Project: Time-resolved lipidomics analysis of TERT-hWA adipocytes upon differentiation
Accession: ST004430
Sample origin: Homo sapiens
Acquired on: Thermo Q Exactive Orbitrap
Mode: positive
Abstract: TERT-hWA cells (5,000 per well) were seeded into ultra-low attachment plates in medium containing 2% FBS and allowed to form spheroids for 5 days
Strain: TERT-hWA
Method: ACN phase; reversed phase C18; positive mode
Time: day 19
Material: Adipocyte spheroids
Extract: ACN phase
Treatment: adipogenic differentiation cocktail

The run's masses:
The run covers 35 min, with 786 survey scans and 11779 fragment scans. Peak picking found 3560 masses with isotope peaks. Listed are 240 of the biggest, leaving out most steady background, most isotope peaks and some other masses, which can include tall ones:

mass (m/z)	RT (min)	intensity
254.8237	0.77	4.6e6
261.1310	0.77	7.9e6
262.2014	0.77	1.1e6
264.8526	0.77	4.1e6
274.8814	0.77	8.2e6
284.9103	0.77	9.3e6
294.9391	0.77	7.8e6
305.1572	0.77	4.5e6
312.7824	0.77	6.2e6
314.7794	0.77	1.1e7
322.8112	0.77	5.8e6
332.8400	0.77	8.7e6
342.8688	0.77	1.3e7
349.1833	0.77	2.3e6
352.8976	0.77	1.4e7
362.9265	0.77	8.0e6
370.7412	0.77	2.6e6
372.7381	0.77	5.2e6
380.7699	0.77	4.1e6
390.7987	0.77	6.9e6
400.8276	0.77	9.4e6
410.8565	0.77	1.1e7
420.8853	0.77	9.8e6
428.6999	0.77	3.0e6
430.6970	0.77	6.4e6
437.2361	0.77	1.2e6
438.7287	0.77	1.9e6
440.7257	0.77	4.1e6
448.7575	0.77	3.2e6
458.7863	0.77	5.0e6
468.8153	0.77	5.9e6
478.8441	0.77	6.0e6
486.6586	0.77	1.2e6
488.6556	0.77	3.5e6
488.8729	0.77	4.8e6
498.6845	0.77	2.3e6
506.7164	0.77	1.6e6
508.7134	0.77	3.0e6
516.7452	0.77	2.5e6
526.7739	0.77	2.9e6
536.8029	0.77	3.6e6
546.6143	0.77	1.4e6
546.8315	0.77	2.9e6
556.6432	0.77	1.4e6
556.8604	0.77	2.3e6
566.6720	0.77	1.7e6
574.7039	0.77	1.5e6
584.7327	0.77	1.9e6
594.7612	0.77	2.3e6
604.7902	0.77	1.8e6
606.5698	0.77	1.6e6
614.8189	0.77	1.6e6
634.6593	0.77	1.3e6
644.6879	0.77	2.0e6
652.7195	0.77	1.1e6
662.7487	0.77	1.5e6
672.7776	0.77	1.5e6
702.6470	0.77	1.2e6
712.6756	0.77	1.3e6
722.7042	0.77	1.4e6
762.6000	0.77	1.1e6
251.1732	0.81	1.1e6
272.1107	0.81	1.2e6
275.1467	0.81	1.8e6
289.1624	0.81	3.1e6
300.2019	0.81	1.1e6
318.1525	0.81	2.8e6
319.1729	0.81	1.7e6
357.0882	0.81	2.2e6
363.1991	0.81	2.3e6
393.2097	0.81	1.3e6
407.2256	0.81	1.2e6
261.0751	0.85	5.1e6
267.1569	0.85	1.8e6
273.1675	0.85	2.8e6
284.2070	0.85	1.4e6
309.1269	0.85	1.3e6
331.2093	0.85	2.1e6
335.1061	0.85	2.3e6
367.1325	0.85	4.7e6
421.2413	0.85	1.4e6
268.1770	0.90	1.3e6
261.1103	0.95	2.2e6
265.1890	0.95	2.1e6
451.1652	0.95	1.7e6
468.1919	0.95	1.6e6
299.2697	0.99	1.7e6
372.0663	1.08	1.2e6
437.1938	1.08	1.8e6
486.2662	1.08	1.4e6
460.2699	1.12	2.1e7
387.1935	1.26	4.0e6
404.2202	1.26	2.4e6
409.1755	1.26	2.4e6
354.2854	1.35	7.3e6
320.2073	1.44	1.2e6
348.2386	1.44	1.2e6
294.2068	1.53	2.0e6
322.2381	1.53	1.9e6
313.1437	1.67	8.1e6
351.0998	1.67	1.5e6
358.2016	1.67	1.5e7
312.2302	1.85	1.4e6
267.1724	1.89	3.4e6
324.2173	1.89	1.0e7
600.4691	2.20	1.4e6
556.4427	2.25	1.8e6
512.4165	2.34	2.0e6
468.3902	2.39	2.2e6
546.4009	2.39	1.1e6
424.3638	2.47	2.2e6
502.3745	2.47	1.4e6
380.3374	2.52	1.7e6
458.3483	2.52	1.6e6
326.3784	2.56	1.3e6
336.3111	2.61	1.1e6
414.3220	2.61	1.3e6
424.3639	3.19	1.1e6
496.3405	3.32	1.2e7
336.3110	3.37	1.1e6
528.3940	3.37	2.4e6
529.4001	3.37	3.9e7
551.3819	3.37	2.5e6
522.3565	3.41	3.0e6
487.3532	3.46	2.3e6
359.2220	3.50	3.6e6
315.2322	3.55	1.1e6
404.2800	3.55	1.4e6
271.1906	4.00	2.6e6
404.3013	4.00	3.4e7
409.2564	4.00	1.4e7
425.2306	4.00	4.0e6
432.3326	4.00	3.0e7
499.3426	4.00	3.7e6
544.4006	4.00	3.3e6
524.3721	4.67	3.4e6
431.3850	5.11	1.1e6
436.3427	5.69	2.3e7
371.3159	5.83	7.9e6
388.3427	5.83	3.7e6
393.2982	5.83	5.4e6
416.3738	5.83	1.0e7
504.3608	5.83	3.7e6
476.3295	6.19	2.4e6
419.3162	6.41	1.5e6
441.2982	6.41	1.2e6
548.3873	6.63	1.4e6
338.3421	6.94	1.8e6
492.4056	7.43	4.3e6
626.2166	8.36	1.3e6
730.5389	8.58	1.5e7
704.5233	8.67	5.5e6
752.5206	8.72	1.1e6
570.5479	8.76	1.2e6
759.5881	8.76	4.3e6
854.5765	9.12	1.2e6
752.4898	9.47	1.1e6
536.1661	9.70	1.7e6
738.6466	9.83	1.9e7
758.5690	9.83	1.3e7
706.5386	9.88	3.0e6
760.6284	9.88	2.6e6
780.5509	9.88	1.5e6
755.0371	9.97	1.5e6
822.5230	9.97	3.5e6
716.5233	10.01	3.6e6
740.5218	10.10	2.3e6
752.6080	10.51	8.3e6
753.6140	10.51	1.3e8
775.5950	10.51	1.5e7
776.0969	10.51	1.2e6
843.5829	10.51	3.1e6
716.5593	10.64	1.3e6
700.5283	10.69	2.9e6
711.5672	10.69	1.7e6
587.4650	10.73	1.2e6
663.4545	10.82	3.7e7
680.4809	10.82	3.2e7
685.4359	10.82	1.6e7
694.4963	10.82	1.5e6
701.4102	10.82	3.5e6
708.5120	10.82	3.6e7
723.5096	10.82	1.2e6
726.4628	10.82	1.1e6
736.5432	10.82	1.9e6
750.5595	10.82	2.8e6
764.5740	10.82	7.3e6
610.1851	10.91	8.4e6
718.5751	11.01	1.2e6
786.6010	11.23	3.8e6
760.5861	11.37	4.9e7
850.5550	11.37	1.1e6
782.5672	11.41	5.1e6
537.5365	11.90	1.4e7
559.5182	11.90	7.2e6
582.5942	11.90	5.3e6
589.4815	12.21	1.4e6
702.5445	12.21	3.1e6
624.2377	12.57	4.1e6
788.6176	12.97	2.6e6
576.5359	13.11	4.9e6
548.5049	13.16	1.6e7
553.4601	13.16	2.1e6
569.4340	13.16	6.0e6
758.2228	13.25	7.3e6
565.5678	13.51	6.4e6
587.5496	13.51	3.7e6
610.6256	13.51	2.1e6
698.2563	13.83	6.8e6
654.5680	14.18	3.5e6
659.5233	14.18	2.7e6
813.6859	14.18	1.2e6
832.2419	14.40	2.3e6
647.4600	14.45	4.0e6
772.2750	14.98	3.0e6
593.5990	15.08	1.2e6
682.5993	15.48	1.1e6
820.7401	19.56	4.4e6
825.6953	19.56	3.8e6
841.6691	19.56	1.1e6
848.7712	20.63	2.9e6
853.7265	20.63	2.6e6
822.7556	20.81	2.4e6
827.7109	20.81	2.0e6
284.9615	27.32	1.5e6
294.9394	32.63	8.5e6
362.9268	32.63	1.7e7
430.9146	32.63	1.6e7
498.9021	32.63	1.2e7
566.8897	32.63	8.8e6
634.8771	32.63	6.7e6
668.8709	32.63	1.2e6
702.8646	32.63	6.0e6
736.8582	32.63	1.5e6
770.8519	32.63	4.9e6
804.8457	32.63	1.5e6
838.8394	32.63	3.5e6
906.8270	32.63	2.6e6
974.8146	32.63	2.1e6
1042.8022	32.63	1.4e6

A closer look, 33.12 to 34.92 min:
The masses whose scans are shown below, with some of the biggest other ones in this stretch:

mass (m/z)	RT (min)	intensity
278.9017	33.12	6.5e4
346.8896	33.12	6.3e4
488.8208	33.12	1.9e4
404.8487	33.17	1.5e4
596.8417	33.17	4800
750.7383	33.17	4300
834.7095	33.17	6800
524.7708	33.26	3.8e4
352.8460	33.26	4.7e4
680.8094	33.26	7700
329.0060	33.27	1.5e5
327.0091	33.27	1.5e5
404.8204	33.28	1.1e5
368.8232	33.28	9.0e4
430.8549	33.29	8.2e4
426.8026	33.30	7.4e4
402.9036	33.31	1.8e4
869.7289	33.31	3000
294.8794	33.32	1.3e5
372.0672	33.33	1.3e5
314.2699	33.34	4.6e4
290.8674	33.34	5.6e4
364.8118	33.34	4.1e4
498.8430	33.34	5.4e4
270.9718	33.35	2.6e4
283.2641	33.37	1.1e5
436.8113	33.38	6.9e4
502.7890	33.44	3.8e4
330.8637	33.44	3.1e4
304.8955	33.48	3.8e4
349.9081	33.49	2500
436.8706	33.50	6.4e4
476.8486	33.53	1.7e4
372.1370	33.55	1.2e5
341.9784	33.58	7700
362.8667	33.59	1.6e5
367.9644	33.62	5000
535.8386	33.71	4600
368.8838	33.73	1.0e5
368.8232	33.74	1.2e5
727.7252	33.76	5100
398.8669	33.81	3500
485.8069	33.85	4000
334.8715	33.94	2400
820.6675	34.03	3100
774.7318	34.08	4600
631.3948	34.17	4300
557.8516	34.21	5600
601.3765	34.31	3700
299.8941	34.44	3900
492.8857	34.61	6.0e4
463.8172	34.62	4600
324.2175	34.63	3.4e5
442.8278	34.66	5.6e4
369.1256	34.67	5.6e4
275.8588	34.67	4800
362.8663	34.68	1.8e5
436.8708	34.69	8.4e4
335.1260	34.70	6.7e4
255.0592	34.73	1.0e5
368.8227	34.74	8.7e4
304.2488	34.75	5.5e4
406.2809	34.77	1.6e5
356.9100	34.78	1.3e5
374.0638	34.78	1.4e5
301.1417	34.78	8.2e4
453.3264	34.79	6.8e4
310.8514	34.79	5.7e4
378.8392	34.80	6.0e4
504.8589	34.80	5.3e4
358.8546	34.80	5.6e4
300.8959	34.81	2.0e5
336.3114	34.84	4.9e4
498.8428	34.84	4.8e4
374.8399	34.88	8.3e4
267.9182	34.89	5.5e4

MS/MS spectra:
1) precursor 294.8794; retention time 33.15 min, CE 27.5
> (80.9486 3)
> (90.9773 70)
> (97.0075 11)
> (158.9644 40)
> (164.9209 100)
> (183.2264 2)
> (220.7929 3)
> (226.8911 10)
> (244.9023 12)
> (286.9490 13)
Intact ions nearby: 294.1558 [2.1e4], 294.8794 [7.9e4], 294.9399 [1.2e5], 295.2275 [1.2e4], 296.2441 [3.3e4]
Reads as inorganic or metal-containing ion. Confidence 0.80. The spectrum may be mixed.

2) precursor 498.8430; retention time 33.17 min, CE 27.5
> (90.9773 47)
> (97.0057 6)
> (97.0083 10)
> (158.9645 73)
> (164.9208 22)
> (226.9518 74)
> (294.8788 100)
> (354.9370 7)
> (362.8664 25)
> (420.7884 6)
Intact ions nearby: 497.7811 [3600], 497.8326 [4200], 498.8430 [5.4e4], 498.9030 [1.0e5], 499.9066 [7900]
Reads as inorganic or metal-containing ion. Confidence 0.80. The spectrum may be mixed.

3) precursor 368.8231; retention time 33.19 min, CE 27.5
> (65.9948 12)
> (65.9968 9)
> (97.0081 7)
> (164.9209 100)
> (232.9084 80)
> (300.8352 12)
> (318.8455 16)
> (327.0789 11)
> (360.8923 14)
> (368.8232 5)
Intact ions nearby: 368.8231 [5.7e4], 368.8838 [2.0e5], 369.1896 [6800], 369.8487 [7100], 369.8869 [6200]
Reads as inorganic or metal-containing ion. Confidence 0.80. The spectrum may be mixed.

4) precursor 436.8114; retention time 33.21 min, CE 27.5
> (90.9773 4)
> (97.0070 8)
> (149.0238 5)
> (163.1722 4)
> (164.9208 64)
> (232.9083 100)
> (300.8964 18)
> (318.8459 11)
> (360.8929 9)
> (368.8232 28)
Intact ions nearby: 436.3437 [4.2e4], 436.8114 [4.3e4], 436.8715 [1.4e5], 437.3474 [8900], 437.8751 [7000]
Reads as inorganic or metal-containing ion. Confidence 0.80. The spectrum may be mixed.

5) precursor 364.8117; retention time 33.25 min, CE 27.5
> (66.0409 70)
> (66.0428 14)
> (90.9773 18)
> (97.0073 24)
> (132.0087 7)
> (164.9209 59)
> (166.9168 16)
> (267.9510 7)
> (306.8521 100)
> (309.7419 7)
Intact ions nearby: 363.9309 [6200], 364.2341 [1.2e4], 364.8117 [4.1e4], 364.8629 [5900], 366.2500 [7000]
Reads as inorganic or metal-containing ion. Confidence 0.80.

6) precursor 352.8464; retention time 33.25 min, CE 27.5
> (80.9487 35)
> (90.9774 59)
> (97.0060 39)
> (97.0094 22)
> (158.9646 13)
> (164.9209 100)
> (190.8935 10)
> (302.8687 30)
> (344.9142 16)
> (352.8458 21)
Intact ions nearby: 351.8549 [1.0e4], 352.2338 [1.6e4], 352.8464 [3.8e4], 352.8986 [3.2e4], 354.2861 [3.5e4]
Reads as inorganic or metal-containing ion. Confidence 0.80. The spectrum may be mixed.

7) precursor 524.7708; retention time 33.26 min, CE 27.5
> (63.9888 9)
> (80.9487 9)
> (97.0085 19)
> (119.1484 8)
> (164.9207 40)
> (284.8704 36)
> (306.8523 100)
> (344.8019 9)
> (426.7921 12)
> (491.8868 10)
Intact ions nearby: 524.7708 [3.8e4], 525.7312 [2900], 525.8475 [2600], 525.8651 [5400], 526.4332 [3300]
Reads as inorganic or metal-containing ion. Confidence 0.80.

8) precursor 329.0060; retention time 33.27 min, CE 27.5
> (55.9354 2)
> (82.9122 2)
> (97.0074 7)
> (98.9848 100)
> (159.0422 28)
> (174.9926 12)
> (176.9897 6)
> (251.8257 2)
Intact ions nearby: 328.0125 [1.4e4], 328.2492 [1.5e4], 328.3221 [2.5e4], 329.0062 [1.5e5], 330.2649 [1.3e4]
Ion formula probably C9H19Cl3O4P+. The selected precursor is its M+2 isotope peak.

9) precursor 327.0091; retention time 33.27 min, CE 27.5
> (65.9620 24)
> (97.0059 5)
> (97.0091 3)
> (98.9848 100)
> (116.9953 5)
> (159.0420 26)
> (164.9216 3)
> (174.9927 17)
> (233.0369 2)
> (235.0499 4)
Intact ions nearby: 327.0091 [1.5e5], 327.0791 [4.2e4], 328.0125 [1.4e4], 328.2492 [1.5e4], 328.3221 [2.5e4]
Ion formula probably C9H19Cl3O4P+.

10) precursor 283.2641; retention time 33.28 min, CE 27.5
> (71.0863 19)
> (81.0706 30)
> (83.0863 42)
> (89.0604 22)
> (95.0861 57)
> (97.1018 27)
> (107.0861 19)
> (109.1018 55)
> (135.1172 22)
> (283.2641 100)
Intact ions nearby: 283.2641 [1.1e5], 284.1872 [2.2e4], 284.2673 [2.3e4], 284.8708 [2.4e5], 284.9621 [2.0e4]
Ion C18H35O2+, likely [M+H]+ of C18H34O2; structure open. Confidence 0.77.
Peak formulas, by exact mass: 283.2641 C18H35O2+ precursor; 135.1172 C10H15+; 109.1018 C8H13+; 107.0861 C8H11+; 97.1018 C7H13+; 95.0861 C7H11+; 83.0863 C6H11+; 81.0706 C6H9+; 71.0863 C5H11+

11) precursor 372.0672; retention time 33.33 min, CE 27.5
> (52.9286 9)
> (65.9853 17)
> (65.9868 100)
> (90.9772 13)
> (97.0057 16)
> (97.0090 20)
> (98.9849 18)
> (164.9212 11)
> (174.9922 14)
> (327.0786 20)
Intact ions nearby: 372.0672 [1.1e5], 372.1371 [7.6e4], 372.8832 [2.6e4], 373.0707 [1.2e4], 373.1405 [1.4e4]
Reads as inorganic or metal-containing ion. A better scan would help confirm this. Confidence 0.78.

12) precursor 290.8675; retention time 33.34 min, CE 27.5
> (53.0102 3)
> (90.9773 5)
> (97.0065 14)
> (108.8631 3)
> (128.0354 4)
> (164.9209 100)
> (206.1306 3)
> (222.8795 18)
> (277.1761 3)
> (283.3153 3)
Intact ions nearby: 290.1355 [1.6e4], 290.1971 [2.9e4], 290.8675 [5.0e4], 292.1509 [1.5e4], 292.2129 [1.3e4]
Reads as inorganic or metal-containing ion. Confidence 0.80.

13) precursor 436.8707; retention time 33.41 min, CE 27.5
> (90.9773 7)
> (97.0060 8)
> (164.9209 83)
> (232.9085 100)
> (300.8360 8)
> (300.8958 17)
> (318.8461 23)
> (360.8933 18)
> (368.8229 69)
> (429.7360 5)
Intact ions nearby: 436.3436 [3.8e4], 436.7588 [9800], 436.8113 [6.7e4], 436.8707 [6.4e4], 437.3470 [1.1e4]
Reads as inorganic or metal-containing ion. Confidence 0.80. The spectrum may be mixed.

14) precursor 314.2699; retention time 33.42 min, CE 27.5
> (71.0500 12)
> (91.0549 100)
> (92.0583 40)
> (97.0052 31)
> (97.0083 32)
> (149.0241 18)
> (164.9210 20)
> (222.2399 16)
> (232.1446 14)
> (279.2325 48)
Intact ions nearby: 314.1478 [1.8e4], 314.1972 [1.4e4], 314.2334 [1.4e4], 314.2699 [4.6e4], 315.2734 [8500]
Tentatively the lipid FA 18:2;O (C18H32O3, [M+NH4]+). The spectrum may be mixed.

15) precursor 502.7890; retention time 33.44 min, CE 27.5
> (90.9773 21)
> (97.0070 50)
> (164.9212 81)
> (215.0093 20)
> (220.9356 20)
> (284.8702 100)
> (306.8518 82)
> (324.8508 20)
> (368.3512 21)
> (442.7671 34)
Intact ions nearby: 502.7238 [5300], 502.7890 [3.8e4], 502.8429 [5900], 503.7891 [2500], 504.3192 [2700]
Reads as inorganic or metal-containing ion. Confidence 0.80.

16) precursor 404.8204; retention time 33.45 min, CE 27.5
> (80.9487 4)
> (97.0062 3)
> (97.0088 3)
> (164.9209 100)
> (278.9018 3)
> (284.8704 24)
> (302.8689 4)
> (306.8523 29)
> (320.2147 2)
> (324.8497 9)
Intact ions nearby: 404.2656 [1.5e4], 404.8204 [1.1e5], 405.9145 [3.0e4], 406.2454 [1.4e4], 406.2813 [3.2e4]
Reads as inorganic or metal-containing ion. Confidence 0.80.

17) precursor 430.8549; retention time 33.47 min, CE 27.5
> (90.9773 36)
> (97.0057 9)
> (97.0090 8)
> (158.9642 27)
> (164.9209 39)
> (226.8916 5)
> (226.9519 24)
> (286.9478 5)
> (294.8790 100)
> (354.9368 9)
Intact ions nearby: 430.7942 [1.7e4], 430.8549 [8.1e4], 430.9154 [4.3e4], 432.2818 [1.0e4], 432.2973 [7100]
Reads as inorganic or metal-containing ion. Confidence 0.80.

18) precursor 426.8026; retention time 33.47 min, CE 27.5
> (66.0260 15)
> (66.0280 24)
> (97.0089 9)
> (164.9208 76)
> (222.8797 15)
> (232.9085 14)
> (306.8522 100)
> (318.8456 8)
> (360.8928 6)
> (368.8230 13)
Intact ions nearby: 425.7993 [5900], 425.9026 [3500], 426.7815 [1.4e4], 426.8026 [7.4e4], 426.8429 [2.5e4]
Reads as inorganic or metal-containing ion. Confidence 0.80.

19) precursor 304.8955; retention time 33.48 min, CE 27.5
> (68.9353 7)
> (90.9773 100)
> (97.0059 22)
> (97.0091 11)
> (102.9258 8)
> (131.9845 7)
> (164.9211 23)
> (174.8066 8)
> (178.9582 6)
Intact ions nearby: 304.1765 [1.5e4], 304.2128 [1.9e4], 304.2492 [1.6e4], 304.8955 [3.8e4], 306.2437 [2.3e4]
Reads as inorganic or metal-containing ion. A better scan would help confirm this. Confidence 0.78.

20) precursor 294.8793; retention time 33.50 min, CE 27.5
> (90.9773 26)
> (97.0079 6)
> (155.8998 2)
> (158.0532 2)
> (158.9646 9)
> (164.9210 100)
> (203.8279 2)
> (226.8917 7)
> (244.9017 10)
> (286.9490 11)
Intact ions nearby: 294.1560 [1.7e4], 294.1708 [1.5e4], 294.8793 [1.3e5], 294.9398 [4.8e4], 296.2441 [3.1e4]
Reads as inorganic or metal-containing ion. Confidence 0.80.

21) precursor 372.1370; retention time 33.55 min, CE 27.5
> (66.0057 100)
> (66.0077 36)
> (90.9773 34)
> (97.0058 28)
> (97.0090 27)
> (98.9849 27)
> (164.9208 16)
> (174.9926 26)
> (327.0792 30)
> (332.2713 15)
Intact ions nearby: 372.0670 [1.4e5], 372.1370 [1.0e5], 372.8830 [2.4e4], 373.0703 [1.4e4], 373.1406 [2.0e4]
Mass differences fit C2H7N to 327.0792. The spectrum may be mixed.

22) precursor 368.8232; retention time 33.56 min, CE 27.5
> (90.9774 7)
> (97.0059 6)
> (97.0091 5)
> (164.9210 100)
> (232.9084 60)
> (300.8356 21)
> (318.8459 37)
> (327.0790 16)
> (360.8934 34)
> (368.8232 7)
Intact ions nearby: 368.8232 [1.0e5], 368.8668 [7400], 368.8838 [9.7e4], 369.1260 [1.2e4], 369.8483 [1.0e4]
Reads as inorganic or metal-containing ion. Confidence 0.80. The spectrum may be mixed.

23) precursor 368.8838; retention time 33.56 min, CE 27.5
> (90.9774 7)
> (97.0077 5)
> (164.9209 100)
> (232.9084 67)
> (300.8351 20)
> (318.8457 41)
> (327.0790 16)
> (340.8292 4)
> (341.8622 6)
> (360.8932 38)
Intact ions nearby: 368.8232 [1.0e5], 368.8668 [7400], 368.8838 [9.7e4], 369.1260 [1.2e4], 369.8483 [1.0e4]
Reads as inorganic or metal-containing ion. Confidence 0.80. The spectrum may be mixed.

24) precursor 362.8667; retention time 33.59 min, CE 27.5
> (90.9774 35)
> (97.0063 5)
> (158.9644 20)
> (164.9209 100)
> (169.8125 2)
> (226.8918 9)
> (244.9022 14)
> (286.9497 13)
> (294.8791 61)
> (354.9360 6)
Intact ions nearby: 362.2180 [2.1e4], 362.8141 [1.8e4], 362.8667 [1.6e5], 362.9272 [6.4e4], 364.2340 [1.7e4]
Reads as inorganic or metal-containing ion. Confidence 0.80.

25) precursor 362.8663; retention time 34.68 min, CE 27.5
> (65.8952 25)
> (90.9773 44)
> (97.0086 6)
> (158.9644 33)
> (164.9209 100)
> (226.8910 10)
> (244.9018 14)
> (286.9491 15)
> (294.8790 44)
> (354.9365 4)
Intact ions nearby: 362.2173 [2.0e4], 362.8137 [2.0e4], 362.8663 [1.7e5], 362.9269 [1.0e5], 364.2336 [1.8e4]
Reads as inorganic or metal-containing ion. Confidence 0.80.

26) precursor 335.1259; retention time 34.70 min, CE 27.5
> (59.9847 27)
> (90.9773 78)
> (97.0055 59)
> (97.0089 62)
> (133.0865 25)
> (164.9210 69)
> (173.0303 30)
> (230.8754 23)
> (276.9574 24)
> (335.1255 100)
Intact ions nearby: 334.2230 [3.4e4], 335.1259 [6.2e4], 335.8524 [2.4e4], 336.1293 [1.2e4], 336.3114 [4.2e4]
Composition C19H20NaO4+; not identified further. Another ion of the same compound would help confirm this. Some main peaks are unassigned, so the spectrum may be mixed.

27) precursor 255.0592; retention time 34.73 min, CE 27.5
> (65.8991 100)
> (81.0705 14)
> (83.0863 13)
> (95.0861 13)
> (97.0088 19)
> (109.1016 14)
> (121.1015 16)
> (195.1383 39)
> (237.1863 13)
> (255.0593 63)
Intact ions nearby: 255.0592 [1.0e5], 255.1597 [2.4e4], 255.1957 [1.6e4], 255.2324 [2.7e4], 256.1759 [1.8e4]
Not annotated.

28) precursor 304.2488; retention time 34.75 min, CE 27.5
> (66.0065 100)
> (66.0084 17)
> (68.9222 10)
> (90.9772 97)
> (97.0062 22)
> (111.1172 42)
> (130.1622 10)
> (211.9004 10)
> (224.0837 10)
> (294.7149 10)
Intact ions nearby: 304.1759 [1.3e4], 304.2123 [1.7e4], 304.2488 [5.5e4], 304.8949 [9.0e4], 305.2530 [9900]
Ion formula probably C16H34NO4+. A better scan would help confirm this. Some main peaks are unassigned, so the spectrum may be mixed.

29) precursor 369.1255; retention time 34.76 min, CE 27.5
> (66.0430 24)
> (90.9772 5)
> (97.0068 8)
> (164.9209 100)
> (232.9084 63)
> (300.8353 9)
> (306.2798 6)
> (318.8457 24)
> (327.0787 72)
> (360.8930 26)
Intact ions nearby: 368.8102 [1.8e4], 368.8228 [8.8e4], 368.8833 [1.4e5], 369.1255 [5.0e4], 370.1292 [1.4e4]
Composition C21H22O4P+; not identified further. A better scan would help confirm this. Some main peaks are unassigned, so the spectrum may be mixed. The spectrum may be mixed.

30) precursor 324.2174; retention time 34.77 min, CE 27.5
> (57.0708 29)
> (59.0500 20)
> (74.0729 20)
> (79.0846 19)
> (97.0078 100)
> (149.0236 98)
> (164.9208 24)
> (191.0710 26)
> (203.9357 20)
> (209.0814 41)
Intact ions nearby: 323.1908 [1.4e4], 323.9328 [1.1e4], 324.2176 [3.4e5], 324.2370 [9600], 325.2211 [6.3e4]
Ion C18H30NO4+, likely [M+NH4]+ of C18H26O4; structure open. Confidence 0.71.
Chance of each structure for C18H26O4 [M+NH4]+: 2-O-heptyl 1-O-propyl benzene-1,2-dicarboxylate, CCCCCCCOC(=O)c1ccccc1C(=O)OCCC 0.16; CCCOC(=O)c1ccccc1C(=O)OC(C(C)C)C(C)C 0.06; 4-O-heptyl 1-O-propyl benzene-1,4-dicarboxylate, CCCCCCCOC(=O)c1ccc(C(=O)OCCC)cc1 0.05; 3-O-heptyl 1-O-propyl benzene-1,3-dicarboxylate, CCCCCCCOC(=O)c1cccc(C(=O)OCCC)c1 0.03; other 0.70
Peak formulas, by exact mass: 209.0814 C11H13O4+; 149.0236 C8H5O3+; 59.0500 C3H7O+; 57.0708 C4H9+

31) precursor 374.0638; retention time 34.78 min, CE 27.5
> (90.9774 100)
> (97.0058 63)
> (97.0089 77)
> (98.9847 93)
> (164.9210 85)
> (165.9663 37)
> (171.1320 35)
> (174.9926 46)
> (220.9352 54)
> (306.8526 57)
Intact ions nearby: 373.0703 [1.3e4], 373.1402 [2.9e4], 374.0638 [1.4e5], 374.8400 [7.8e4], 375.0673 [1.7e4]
Reads as inorganic or metal-containing ion. Confidence 0.80.

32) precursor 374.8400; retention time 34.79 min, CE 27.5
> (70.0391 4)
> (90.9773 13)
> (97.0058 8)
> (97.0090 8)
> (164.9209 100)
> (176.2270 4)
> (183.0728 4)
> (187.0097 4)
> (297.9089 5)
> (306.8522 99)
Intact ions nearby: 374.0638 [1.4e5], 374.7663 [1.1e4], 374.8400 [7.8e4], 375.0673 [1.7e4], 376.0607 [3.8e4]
Reads as inorganic or metal-containing ion. Confidence 0.80.

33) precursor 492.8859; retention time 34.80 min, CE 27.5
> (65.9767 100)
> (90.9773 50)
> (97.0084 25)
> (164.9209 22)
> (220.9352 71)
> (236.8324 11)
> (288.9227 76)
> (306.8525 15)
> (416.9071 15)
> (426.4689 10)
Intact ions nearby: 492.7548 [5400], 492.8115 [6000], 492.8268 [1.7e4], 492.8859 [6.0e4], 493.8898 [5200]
Reads as inorganic or metal-containing ion. Confidence 0.80.

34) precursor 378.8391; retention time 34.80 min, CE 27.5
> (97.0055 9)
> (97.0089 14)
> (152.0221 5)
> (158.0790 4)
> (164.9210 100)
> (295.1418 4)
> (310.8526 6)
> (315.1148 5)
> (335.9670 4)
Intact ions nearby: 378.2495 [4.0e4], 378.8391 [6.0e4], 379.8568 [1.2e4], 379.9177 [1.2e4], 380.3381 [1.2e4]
Reads as inorganic or metal-containing ion. A better scan would help confirm this. Confidence 0.78.

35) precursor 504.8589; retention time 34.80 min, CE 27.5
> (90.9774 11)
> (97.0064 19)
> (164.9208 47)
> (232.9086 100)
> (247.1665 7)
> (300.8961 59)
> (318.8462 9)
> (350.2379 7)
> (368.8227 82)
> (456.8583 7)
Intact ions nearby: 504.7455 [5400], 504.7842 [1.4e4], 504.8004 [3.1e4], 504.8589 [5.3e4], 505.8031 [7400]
Reads as inorganic or metal-containing ion. Confidence 0.80. The spectrum may be mixed.

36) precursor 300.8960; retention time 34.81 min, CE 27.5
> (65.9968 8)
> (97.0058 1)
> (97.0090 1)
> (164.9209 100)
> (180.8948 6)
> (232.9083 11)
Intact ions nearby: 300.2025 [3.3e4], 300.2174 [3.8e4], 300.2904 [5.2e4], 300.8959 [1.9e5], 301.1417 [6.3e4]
Reads as inorganic or metal-containing ion. Confidence 0.80.

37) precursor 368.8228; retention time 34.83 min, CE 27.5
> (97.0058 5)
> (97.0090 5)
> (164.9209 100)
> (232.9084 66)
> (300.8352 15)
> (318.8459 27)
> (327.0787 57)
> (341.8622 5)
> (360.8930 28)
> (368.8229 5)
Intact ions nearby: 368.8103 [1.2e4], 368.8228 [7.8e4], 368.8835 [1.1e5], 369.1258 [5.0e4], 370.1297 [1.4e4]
Reads as inorganic or metal-containing ion. Confidence 0.80. The spectrum may be mixed.

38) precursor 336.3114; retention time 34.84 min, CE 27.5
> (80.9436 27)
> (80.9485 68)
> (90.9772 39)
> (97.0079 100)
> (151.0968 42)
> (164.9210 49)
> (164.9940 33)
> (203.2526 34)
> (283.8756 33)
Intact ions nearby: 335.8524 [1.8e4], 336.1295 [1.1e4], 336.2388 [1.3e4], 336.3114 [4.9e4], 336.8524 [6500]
Ion formula probably C18H42NO4+. This spectrum alone may not be enough to confirm it. Some main peaks are unassigned, so the spectrum may be mixed. The spectrum may be mixed.

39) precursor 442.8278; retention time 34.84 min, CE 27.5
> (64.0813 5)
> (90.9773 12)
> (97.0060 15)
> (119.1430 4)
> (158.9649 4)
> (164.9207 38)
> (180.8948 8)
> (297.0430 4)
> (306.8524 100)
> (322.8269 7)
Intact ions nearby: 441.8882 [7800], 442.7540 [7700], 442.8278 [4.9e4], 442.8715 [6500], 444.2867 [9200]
Reads as inorganic or metal-containing ion. Confidence 0.80.

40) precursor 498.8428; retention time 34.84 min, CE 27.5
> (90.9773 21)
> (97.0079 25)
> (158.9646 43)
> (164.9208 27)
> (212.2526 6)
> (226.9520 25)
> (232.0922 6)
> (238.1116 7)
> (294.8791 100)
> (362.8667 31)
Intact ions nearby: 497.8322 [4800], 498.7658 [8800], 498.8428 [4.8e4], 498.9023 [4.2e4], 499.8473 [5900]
Reads as inorganic or metal-containing ion. Confidence 0.80. The spectrum may be mixed.

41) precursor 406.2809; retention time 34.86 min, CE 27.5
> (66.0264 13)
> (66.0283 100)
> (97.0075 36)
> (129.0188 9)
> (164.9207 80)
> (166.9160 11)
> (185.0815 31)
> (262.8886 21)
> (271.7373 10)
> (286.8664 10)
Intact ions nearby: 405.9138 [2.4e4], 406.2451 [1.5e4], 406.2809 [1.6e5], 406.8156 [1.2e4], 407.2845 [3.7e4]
Ion formula probably C20H40NO7+. This spectrum alone may not be enough to confirm it. Some main peaks are unassigned, so the spectrum may be mixed.

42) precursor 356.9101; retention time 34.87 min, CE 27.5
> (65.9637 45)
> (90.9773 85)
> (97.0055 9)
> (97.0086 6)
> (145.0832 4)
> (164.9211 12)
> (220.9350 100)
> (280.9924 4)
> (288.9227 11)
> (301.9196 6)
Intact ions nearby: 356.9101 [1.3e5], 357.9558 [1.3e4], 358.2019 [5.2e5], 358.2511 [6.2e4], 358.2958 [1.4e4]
Reads as inorganic or metal-containing ion. Confidence 0.80.

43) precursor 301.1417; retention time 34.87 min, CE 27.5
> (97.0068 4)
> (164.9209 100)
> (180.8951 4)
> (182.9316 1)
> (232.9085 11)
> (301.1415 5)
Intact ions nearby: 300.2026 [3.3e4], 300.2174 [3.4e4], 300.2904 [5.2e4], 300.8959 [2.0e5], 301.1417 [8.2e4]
Composition C16H22NaO4+; not identified further. Another ion of the same compound would help confirm this. Some main peaks are unassigned, so the spectrum may be mixed. The spectrum may be mixed.

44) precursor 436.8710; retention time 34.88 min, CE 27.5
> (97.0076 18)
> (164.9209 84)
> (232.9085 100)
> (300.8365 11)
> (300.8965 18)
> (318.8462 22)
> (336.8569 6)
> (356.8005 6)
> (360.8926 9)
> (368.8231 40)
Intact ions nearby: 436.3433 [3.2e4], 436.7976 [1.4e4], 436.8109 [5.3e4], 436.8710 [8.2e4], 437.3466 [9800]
Reads as inorganic or metal-containing ion. Confidence 0.80. The spectrum may be mixed.

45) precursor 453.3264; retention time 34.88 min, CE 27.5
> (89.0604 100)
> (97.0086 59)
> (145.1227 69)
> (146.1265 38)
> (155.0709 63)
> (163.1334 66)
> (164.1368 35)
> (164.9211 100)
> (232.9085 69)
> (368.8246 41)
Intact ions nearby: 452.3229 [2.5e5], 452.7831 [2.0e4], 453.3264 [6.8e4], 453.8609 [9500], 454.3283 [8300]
Composition C22H46NO8+; not identified further. The selected precursor is its M+1 isotope peak.

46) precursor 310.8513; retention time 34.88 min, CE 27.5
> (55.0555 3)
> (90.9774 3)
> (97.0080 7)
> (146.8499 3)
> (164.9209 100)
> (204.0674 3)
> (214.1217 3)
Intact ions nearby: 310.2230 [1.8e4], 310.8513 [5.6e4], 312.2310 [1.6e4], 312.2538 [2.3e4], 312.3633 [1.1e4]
Reads as inorganic or metal-containing ion. A better scan would help confirm this. Confidence 0.78.

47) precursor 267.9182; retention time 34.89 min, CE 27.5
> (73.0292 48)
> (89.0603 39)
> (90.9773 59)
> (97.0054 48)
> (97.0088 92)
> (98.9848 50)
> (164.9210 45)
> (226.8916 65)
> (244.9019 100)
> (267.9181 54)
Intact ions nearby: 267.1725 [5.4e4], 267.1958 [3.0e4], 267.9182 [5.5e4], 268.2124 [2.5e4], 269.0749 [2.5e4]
Reads as inorganic or metal-containing ion. Confidence 0.80. The spectrum may be mixed.

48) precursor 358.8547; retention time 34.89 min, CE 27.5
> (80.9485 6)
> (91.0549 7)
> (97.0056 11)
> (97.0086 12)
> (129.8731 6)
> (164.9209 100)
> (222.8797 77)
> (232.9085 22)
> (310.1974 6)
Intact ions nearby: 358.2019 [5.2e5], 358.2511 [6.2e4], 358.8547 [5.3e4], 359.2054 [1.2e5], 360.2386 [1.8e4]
Reads as inorganic or metal-containing ion. Confidence 0.80. The spectrum may be mixed.

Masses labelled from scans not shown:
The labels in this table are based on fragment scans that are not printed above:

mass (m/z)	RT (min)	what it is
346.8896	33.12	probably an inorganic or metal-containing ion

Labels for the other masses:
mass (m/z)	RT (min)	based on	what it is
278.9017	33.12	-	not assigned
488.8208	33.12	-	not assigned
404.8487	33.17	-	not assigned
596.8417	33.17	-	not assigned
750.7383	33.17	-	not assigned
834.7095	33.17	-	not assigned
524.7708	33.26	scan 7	probably an inorganic or metal-containing ion
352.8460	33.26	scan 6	probably an inorganic or metal-containing ion
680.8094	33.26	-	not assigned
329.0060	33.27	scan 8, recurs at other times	perhaps an isotope peak of C9H19Cl3O4P+ (perhaps background, or a peak's tail)
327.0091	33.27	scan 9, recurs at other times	tentatively C9H19Cl3O4P+ (perhaps background, or a peak's tail)
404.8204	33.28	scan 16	probably an inorganic or metal-containing ion
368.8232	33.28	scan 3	probably an inorganic or metal-containing ion
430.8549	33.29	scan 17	probably an inorganic or metal-containing ion
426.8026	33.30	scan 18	probably an inorganic or metal-containing ion
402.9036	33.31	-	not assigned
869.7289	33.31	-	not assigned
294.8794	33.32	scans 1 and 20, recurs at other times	probably an inorganic or metal-containing ion (perhaps background, or a peak's tail)
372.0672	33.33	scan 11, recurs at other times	probably an inorganic or metal-containing ion (perhaps background, or a peak's tail)
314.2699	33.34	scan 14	tentatively FA 18:2;O, C18H32O3 [M+NH4]+ (the spectrum may be mixed)
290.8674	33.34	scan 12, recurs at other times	probably an inorganic or metal-containing ion (perhaps background, or a peak's tail)
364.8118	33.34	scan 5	probably an inorganic or metal-containing ion
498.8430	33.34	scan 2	probably an inorganic or metal-containing ion
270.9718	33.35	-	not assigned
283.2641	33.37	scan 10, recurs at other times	probably C18H34O2 [M+H]+ (perhaps background, or a peak's tail)
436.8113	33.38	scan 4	probably an inorganic or metal-containing ion
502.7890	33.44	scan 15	probably an inorganic or metal-containing ion
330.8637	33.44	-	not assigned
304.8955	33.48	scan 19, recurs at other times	probably an inorganic or metal-containing ion (perhaps background, or a peak's tail)
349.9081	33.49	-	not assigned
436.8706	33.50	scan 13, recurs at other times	probably an inorganic or metal-containing ion (perhaps background, or a peak's tail)
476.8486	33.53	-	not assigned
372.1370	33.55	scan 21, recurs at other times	not assigned (perhaps background, or a peak's tail)
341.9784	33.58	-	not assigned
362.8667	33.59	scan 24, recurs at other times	probably an inorganic or metal-containing ion (perhaps background, or a peak's tail)
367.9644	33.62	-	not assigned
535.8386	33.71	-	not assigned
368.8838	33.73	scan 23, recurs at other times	probably an inorganic or metal-containing ion (perhaps background, or a peak's tail)
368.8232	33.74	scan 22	probably an inorganic or metal-containing ion
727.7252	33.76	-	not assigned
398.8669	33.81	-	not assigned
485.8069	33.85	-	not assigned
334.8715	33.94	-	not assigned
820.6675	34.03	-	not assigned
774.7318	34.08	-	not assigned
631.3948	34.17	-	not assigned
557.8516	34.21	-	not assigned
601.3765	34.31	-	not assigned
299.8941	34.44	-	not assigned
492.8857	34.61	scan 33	probably an inorganic or metal-containing ion
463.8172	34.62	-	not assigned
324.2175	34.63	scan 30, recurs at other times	probably C18H26O4 [M+NH4]+ (perhaps background, or a peak's tail)
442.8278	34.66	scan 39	probably an inorganic or metal-containing ion
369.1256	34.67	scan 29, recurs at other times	probably C21H22O4P+ (the spectrum may be mixed) (perhaps background, or a peak's tail)
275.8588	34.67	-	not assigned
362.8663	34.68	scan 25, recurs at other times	probably an inorganic or metal-containing ion (perhaps background, or a peak's tail)
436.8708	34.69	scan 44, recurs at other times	probably an inorganic or metal-containing ion (perhaps background, or a peak's tail)
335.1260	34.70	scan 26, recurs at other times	probably C19H20NaO4+ (the spectrum may be mixed) (perhaps background, or a peak's tail)
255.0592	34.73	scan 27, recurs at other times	not assigned (perhaps background, or a peak's tail)
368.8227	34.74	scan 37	probably an inorganic or metal-containing ion
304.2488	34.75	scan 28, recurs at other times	tentatively C16H34NO4+ (the spectrum may be mixed) (perhaps background, or a peak's tail)
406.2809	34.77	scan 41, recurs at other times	tentatively C20H40NO7+ (the spectrum may be mixed) (perhaps background, or a peak's tail)
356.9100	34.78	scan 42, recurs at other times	probably an inorganic or metal-containing ion (perhaps background, or a peak's tail)
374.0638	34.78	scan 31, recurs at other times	probably an inorganic or metal-containing ion (perhaps background, or a peak's tail)
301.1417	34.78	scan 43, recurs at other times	probably C16H22NaO4+ (the spectrum may be mixed) (perhaps background, or a peak's tail)
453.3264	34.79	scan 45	perhaps an isotope peak of C22H46NO8+
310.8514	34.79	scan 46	probably an inorganic or metal-containing ion
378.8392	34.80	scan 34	probably an inorganic or metal-containing ion
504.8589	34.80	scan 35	probably an inorganic or metal-containing ion
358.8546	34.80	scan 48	probably an inorganic or metal-containing ion
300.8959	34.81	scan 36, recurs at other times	probably an inorganic or metal-containing ion (perhaps background, or a peak's tail)
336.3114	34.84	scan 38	tentatively C18H42NO4+ (the spectrum may be mixed)
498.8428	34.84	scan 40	probably an inorganic or metal-containing ion
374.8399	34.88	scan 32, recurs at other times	probably an inorganic or metal-containing ion (perhaps background, or a peak's tail)
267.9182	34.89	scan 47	probably an inorganic or metal-containing ion